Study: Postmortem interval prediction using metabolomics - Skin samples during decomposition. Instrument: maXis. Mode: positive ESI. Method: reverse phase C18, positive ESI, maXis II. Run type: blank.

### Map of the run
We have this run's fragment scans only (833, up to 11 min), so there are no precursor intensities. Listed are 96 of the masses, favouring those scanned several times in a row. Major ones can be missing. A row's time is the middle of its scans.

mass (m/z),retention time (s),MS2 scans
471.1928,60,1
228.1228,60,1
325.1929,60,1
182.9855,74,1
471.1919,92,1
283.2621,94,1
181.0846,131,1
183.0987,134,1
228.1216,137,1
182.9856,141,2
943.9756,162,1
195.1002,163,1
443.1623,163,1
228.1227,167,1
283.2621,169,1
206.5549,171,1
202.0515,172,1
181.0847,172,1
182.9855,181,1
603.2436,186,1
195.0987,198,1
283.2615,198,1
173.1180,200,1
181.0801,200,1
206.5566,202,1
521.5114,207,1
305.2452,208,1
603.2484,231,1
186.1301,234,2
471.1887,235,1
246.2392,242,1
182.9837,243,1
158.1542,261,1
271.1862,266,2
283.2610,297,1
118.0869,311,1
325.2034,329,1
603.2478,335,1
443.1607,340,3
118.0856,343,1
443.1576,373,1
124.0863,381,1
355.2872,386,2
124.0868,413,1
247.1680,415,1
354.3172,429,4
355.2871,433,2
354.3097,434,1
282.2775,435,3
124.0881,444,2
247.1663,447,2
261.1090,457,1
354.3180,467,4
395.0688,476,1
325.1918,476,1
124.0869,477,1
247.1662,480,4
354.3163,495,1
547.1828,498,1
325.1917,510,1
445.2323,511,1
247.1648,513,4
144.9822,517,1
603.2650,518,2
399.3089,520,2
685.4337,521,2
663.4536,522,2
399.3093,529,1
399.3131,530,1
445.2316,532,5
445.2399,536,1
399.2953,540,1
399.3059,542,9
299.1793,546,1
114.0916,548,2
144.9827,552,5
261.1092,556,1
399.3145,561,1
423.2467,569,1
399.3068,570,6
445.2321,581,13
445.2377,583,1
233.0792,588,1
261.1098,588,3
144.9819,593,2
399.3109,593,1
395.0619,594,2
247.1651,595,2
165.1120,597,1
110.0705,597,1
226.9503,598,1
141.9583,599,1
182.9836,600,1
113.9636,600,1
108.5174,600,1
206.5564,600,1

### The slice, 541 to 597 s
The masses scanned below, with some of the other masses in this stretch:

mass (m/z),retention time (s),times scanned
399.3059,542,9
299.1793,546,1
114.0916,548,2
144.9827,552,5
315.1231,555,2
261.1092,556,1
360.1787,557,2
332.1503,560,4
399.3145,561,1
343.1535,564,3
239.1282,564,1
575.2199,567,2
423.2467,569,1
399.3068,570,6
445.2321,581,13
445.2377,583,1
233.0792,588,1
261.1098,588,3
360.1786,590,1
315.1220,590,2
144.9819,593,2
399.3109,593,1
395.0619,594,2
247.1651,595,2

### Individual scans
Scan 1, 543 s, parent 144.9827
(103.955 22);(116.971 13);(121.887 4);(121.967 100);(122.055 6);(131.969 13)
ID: Reads as chromium adduct ion (CrC2H7NO3+).

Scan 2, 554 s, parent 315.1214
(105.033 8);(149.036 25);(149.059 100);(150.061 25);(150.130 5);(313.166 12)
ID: Likely formula C16H20O5 ([M+Na]+, ion C16H20NaO5+). This scan alone may not settle the call.
Possible structures for C16H20O5 [M+Na]+ (probability):
39% 2-[2-(2-prop-2-ynoxyethoxy)ethoxy]ethyl benzoate, C#CCOCCOCCOCCOC(=O)c1ccccc1
61% something else

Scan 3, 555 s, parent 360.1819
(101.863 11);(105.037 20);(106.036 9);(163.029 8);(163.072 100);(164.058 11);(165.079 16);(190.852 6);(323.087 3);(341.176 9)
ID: The ion is C20H26NO5+. This scan alone may not settle the call. Some main peaks are unassigned, so the spectrum may be mixed.

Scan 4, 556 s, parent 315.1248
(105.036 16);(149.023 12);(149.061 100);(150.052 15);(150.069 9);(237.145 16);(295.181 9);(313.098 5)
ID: Likely Diethylene glycol dibenzoate, O=C(OCCOCCOC(=O)c1ccccc1)c1ccccc1 (C18H18O5, [M+H]+).
Possible structures for C18H18O5 [M+H]+ (probability):
86% Diethylene glycol dibenzoate, O=C(OCCOCCOC(=O)c1ccccc1)c1ccccc1
14% something else
Annotated peaks:
149.061: C9H9O2+ (piece *CCOC(=O)c1ccccc1)
149.023: C8H5O3+

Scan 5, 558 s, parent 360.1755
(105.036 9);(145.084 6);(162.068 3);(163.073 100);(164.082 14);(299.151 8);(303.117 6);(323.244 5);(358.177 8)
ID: The ion is C20H26NO5+. This scan alone may not settle the call. Some main peaks are unassigned, so the spectrum may be mixed.

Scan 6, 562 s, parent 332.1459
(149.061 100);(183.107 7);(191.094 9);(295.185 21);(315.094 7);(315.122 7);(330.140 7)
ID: Likely formula C18H18O5 ([M+NH4]+, ion C18H22NO5+). This scan alone may not settle the call.
Possible structures for C18H18O5 [M+NH4]+ (probability):
32% Diethylene glycol dibenzoate, O=C(OCCOCCOC(=O)c1ccccc1)c1ccccc1
68% something else
Annotated peaks:
315.122: C18H19O5+ (loss of NH3)
149.061: C9H9O2+

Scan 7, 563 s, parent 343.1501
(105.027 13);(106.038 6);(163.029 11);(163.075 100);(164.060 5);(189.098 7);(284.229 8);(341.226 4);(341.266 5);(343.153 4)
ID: Likely Di(propylene glycol) dibenzoate, CC(COCC(C)OC(=O)c1ccccc1)OC(=O)c1ccccc1 (C20H22O5, [M+H]+). This scan alone may not settle the call.
Possible structures for C20H22O5 [M+H]+ (probability):
76% Di(propylene glycol) dibenzoate, CC(COCC(C)OC(=O)c1ccccc1)OC(=O)c1ccccc1
24% something else
Annotated peaks:
343.153: precursor
163.075: C10H11O2+ (piece *CC(C)OC(=O)c1ccccc1)

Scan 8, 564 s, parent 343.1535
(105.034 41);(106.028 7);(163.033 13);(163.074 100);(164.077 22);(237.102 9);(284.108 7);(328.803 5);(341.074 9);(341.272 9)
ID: Likely Di(propylene glycol) dibenzoate, CC(COCC(C)OC(=O)c1ccccc1)OC(=O)c1ccccc1 (C20H22O5, [M+H]+). This scan alone may not settle the call.
Possible structures for C20H22O5 [M+H]+ (probability):
75% Di(propylene glycol) dibenzoate, CC(COCC(C)OC(=O)c1ccccc1)OC(=O)c1ccccc1
6% 3-(3-benzoyloxypropoxy)propyl benzoate, O=C(OCCCOCCCOC(=O)c1ccccc1)c1ccccc1
5% 2-(2-benzoyloxypropoxy)propyl benzoate, CC(COC(=O)c1ccccc1)OCC(C)OC(=O)c1ccccc1
14% something else
Annotated peaks:
163.074: C10H11O2+ (piece *CC(C)OC(=O)c1ccccc1)
105.034: C7H5O+ benzoyl

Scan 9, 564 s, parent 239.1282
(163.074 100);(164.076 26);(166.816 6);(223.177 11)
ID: The ion is C13H19O4+. This scan alone may not settle the call. Some main peaks are unassigned, so the spectrum may be mixed.

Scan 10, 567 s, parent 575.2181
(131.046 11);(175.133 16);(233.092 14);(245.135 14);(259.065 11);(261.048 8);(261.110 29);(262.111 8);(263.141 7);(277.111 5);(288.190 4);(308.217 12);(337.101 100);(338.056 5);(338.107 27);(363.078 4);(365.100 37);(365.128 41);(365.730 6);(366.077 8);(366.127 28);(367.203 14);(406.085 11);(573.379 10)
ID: Best ion formula, uncertain: C31H36NaO9+. This scan alone may not settle the call. Some main peaks are unassigned, so the spectrum may be mixed.

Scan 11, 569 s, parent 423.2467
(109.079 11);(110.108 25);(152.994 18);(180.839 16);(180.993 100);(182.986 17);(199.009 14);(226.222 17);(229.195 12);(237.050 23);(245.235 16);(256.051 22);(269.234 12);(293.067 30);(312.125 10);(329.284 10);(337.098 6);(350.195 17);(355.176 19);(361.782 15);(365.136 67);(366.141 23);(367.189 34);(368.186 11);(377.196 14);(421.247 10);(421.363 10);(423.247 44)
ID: Best ion formula, uncertain: C20H40O7P+. This scan alone may not settle the call. Some main peaks are unassigned, so the spectrum may be mixed.

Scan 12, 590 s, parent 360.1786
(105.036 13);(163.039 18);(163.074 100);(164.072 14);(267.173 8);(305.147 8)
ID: Tentatively Di(propylene glycol) dibenzoate, CC(COCC(C)OC(=O)c1ccccc1)OC(=O)c1ccccc1 (C20H22O5, [M+NH4]+). This scan alone may not settle the call.
Possible structures for C20H22O5 [M+NH4]+ (probability):
56% Di(propylene glycol) dibenzoate, CC(COCC(C)OC(=O)c1ccccc1)OC(=O)c1ccccc1
10% 2-(2-benzoyloxypropoxy)propyl benzoate, CC(COC(=O)c1ccccc1)OCC(C)OC(=O)c1ccccc1
5% 2-(1-benzoyloxypropan-2-yloxy)propyl benzoate, CC(COC(=O)c1ccccc1)OC(C)COC(=O)c1ccccc1
4% 3-(3-benzoyloxypropoxy)propyl benzoate, O=C(OCCCOCCCOC(=O)c1ccccc1)c1ccccc1
25% something else
Annotated peaks:
267.173: C19H23O+ (loss of CH3NO4)
164.072: C9H10NO2+
163.074: C10H11O2+
163.039: C9H7O3+

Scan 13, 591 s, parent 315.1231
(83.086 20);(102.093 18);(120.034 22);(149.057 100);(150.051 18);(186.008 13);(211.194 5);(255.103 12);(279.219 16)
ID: Best ion formula, uncertain: C18H19O5+. This scan alone may not settle the call. Some main peaks are unassigned, so the spectrum may be mixed.

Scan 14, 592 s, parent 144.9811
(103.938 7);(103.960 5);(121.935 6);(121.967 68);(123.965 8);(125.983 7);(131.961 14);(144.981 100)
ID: Reads as inorganic or metal-containing ion.

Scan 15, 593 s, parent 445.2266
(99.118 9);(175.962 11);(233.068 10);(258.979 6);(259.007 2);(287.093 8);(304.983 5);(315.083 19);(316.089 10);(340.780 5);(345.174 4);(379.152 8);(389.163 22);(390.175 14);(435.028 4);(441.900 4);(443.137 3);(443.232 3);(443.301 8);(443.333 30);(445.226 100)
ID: Neutral losses: C4H8 to 389.163. By mass alone: 99.118 C7H15+.

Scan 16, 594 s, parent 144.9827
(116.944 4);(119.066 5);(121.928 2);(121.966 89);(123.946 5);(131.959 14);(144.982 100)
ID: Best ion formula, uncertain: C5H2N2NaS+.

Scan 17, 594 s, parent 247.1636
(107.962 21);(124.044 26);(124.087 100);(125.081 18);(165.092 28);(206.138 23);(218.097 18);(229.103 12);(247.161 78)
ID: The ion at 124.087 would be the monomer if this is a proton-bound dimer. Ranked ion formulas (unconfirmed): C11H23N2O4+, score 0.17.

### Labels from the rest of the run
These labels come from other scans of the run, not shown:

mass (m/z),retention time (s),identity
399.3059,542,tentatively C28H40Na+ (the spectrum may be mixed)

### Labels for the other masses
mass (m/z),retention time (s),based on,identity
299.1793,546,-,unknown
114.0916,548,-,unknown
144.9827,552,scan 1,probably a chromium adduct ion
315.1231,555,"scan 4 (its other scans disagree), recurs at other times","likely Diethylene glycol dibenzoate, C18H18O5 [M+H]+, usually a lab contaminant (perhaps background, or a peak's tail)"
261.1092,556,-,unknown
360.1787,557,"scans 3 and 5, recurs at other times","probably C20H26NO5+ (the spectrum may be mixed) (perhaps background, or a peak's tail)"
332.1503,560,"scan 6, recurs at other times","probably C18H18O5 [M+NH4]+ (perhaps background, or a peak's tail)"
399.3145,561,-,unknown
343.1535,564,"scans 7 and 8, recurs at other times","likely Di(propylene glycol) dibenzoate, C20H22O5 [M+H]+, usually a lab contaminant (perhaps background, or a peak's tail)"
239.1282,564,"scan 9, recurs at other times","probably C13H19O4+ (the spectrum may be mixed) (perhaps background, or a peak's tail)"
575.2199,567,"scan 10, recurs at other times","tentatively C31H36NaO9+ (the spectrum may be mixed) (perhaps background, or a peak's tail)"
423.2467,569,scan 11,tentatively C20H40O7P+ (the spectrum may be mixed)
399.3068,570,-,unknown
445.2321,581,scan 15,unknown
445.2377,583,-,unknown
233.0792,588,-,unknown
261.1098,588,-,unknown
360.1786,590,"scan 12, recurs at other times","tentatively Di(propylene glycol) dibenzoate, C20H22O5 [M+NH4]+, usually a lab contaminant (perhaps background, or a peak's tail)"
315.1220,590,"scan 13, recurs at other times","tentatively C18H19O5+ (the spectrum may be mixed) (perhaps background, or a peak's tail)"
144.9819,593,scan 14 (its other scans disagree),probably an inorganic or metal-containing ion
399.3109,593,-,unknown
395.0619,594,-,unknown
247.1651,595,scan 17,unknown